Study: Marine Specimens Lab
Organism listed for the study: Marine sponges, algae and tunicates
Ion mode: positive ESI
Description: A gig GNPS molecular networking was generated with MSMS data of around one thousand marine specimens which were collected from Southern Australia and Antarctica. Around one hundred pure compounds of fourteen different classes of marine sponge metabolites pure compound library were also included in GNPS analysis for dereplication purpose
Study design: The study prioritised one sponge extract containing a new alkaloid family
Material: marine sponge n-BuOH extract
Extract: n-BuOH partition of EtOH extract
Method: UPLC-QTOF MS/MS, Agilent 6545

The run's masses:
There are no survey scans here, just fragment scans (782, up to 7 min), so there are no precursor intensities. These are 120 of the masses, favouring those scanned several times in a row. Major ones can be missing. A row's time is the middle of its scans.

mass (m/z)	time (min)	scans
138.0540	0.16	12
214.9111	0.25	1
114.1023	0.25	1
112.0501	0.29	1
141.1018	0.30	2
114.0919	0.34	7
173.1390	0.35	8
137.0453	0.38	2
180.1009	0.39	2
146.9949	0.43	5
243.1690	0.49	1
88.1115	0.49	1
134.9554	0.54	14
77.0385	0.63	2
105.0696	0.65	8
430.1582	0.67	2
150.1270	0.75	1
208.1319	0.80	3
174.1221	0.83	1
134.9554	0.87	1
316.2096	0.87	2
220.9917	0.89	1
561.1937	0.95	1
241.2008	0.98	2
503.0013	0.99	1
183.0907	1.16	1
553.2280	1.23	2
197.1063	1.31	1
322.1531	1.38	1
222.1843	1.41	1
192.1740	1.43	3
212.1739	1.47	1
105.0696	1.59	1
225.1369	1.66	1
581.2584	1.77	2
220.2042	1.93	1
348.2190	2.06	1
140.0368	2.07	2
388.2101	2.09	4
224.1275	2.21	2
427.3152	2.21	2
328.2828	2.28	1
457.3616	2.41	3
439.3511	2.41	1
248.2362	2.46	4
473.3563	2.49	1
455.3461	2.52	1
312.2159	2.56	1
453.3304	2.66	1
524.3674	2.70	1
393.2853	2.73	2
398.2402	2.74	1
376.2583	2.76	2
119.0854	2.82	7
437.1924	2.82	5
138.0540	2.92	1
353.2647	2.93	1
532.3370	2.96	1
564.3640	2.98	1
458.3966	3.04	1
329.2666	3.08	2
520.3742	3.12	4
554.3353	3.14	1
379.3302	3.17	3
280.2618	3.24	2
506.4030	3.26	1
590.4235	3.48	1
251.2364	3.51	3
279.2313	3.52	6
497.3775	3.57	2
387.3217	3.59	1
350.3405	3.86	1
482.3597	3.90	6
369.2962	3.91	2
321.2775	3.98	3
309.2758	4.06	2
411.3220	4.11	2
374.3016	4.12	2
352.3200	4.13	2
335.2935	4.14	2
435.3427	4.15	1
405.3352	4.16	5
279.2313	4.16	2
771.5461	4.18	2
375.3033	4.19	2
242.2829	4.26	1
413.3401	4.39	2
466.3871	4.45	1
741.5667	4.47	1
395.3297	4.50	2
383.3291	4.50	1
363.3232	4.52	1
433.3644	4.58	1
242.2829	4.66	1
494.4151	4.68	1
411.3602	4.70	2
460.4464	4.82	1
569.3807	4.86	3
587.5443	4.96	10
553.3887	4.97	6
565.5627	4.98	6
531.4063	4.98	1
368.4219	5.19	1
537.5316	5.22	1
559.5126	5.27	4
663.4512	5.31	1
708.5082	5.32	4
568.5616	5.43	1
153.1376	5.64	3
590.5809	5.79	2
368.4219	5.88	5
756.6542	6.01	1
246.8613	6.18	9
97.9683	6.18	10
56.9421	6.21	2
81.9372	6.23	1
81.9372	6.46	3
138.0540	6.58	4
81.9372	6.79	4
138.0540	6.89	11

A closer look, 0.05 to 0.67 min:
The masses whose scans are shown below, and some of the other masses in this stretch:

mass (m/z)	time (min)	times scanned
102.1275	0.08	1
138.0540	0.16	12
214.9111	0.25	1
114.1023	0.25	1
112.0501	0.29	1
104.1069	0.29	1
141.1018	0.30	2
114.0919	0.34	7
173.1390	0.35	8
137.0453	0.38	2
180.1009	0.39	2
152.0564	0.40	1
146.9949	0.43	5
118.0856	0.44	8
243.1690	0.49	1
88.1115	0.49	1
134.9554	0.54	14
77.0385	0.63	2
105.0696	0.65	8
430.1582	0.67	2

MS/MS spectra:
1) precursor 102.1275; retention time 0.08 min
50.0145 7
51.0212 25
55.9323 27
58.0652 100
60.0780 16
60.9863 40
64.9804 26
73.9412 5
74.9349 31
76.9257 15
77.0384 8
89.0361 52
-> C6H16N+; most likely C6H15N as [M+H]+. No structure assigned. Much of the strong signal is not assigned to this ion.

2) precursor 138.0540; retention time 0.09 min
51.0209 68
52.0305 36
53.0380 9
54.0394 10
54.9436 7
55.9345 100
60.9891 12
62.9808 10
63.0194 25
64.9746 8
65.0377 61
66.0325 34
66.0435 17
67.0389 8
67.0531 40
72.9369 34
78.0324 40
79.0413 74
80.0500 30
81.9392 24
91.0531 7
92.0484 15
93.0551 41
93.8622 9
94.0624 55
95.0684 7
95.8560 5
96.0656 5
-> The ion is C7H8NO2+. This scan alone may not settle the call.

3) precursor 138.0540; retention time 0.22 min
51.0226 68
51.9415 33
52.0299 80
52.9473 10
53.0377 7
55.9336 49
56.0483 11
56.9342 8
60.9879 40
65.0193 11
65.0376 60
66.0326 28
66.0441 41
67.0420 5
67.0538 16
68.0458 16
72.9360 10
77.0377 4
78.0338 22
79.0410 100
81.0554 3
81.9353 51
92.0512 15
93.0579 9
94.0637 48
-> The ion is C7H8NO2+. Class: Pyridines and derivatives.
Fragment ions: m/z 51.0226 C4H3+ (loss of C3H5NO2); m/z 53.0377 C4H5+ (loss of C3H3NO2); m/z 56.0483 C3H6N+ (loss of C4H2O2); m/z 65.0376 C5H5+ (loss of C2H3NO2); m/z 66.0326 C4H4N+ (loss of C3H4O2); m/z 67.0538 C5H7+ (loss of C2HNO2); m/z 77.0377 C6H5+ (loss of CH3NO2); m/z 78.0338 C5H4N+ (loss of C2H4O2); m/z 94.0637 C6H8N+ (loss of CO2)

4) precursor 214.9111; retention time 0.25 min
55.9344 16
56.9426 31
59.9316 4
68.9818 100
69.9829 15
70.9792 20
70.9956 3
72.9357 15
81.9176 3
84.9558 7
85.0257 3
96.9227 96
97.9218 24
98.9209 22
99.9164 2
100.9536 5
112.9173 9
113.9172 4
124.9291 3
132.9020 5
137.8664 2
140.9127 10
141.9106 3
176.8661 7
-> Likely inorganic or metal-containing ion.

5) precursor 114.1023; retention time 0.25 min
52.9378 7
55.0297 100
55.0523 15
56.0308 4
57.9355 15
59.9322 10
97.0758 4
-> C5H12N3+; most likely C5H11N3 as [M+H]+. No structure assigned. This scan alone may not settle the call.
Fragment ions: m/z 55.0297 C2H3N2+ (loss of C3H9N); m/z 97.0758 C5H9N2+ (loss of NH3)
Candidates for C5H11N3 [M+H]+, with the chance of each: N#CNCCCCN (in silico) (0.09); 4-(iminomethylideneamino)butan-2-amine, CC(N)CCN=C=N (0.04); pyrrolidine-1-carboximidamide, N=C(N)N1CCCC1 (0.04); something else (0.83)

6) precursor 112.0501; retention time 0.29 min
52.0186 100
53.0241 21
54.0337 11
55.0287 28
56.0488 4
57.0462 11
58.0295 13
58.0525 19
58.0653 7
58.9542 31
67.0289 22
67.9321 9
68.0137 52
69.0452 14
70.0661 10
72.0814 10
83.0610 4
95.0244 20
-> C4H6N3O+; most likely C4H5N3O as [M+H]+. No structure assigned.
Fragment ions: m/z 52.0186 C3H2N+ (loss of CH4N2O); m/z 54.0337 C3H4N+ (loss of CH2N2O); m/z 55.0287 C2H3N2+ (loss of C2H3NO); m/z 56.0488 C3H6N+ (loss of CN2O); m/z 58.0295 C2H4NO+ (loss of C2H2N2); m/z 67.0289 C3H3N2+ (loss of CH3NO); m/z 68.0137 C3H2NO+ (loss of CH4N2); m/z 69.0452 C3H5N2+ (loss of HNCO); m/z 95.0244 C4H3N2O+ (loss of NH3)

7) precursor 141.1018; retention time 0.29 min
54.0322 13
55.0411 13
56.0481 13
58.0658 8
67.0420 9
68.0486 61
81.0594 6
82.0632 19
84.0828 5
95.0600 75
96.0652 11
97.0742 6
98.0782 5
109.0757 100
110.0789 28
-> The ion is C7H13N2O+.
Fragment ions: m/z 56.0481 C3H6N+ (loss of C4H7NO); m/z 58.0658 C3H8N+ (loss of C4H5NO); m/z 68.0486 C4H6N+ (loss of C3H7NO); m/z 95.0600 C5H7N2+ (loss of C2H6O); m/z 109.0757 C6H9N2+ (loss of CH4O)

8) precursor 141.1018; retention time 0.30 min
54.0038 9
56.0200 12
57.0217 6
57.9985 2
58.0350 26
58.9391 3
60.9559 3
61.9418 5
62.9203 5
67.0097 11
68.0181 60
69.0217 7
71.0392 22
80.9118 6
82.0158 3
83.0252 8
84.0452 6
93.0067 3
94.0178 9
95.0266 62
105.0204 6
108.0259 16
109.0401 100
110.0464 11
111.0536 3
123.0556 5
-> The ion is C7H13N2O+. This scan alone may not settle the call. Much of the strong signal is not assigned to this ion.

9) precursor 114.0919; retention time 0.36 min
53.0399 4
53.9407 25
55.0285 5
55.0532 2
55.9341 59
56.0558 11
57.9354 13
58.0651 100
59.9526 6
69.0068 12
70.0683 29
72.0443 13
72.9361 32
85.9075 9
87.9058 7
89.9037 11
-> The ion is C6H12NO+. This scan alone may not settle the call. Much of the strong signal is not assigned to this ion.

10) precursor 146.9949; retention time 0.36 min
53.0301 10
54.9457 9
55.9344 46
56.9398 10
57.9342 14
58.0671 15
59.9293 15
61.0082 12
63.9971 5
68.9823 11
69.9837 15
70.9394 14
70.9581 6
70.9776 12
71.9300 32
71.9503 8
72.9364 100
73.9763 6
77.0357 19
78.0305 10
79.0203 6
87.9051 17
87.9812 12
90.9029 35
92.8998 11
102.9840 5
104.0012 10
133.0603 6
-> Likely inorganic or metal-containing ion. This scan alone may not settle the call.

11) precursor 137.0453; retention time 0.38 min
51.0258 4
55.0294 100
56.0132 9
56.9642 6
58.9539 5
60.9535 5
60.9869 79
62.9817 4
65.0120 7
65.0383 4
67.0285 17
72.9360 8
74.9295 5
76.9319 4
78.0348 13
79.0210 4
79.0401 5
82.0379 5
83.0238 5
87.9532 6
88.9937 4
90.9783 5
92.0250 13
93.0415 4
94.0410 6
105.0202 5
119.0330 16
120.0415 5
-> Tentatively Allopurinol, Oc1ncnc2n[nH]cc12 or a related isomer (C5H4N4O, [M+H]+).
Fragment ions: m/z 55.0294 C2H3N2+ (loss of C3H2N2O); m/z 56.0132 C2H2NO+ (loss of C3H3N3); m/z 65.0120 C3HN2+ (loss of C2H4N2O); m/z 67.0285 C3H3N2+ (loss of C2H2N2O); m/z 83.0238 C3H3N2O+ (loss of C2H2N2); m/z 92.0250 C4H2N3+ (loss of CH3NO); m/z 94.0410 C4H4N3+ (loss of HNCO); m/z 105.0202 C4HN4+ (loss of CH4O)
Candidates for C5H4N4O [M+H]+, with the chance of each: Allopurinol, Oc1ncnc2n[nH]cc12 (0.43); 3H-pyrazolo[4,3-d]pyrimidin-7-ol, Oc1ncnc2c1N=NC2 (0.10); Hypoxanthine, Oc1ncnc2nc[nH]c12 (0.06); 7,9-dihydropurin-8-one, O=c1[nH]c2cncnc2[nH]1 (0.06); 1H-pyrimido[4,5-c][1,2,6]oxadiazine, C1=NONc2ncncc21 (0.05); something else (0.30)

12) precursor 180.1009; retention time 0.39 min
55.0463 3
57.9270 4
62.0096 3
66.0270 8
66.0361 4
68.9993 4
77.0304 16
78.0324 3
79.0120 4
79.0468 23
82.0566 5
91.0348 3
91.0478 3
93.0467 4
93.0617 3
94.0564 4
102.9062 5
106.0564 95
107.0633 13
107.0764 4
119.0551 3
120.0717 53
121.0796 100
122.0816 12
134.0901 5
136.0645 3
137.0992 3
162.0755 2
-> The ion is C10H14NO2+. This scan alone may not settle the call. Much of the strong signal is not assigned to this ion.

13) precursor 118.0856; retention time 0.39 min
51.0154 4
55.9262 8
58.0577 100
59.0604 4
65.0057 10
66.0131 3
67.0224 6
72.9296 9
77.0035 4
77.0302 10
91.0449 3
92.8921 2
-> The ion is C5H12NO2+. This scan alone may not settle the call. Much of the strong signal is not assigned to this ion.

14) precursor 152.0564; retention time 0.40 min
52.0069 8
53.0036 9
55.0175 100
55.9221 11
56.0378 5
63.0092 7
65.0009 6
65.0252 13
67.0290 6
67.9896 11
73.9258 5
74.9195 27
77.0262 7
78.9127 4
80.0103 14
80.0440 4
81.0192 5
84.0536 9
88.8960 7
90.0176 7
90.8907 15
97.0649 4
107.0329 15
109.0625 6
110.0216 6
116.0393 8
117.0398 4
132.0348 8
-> Tentative composition C5H6N5O+.
Fragment ions: m/z 67.0290 C3H3N2+ (loss of C2H3N3O)

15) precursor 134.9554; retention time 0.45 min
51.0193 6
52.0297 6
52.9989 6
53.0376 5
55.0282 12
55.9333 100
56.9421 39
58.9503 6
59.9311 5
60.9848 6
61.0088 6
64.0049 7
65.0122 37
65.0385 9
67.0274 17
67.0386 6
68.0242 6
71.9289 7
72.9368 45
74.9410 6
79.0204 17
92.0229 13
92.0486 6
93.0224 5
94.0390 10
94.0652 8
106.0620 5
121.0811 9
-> Likely iron adduct ion: FeC2H7OS+.

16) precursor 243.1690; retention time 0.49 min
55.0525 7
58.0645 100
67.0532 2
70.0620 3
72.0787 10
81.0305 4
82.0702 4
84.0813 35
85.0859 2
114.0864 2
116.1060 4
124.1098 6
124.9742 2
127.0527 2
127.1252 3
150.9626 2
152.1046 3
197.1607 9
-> C12H23N2O3+; most likely C12H22N2O3 as [M+H]+. No structure assigned.
Fragment ions: m/z 58.0645 C3H8N+; m/z 84.0813 C5H10N+

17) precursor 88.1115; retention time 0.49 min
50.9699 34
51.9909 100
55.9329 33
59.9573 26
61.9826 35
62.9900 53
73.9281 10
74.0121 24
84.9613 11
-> Tentative composition C5H14N+. Much of the strong signal is not assigned to this ion.

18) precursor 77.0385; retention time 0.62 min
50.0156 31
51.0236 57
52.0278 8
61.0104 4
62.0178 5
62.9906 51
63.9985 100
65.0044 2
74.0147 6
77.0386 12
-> Tentative composition C6H5+. This scan alone may not settle the call. Much of the strong signal is not assigned to this ion.

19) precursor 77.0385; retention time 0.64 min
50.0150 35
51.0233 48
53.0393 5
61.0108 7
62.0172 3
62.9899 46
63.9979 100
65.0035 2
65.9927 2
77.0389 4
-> Tentative composition C6H5+. This scan alone may not settle the call. Much of the strong signal is not assigned to this ion.

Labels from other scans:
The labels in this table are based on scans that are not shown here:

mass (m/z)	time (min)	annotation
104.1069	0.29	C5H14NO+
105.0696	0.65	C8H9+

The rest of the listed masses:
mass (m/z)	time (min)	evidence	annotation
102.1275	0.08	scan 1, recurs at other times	probably C6H15N [M+H]+ (the spectrum may be mixed) (perhaps background, or a peak's tail)
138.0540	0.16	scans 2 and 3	probably C7H8NO2+
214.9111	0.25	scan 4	probably an inorganic or metal-containing ion
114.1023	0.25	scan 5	probably C5H11N3 [M+H]+
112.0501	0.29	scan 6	probably C4H5N3O [M+H]+
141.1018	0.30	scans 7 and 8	C7H13N2O+
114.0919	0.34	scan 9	probably C6H12NO+ (the spectrum may be mixed)
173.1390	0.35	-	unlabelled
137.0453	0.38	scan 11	tentatively Allopurinol or an isomer, C5H4N4O [M+H]+
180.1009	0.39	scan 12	probably C10H14NO2+ (the spectrum may be mixed)
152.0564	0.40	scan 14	tentatively C5H6N5O+
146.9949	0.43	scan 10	probably an inorganic or metal-containing ion
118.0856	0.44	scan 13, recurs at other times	probably C5H12NO2+ (the spectrum may be mixed) (perhaps background, or a peak's tail)
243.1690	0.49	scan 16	probably C12H22N2O3 [M+H]+
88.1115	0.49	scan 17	tentatively C5H14N+ (the spectrum may be mixed)
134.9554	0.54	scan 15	probably an iron adduct ion
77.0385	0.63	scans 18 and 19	tentatively C6H5+ (the spectrum may be mixed)
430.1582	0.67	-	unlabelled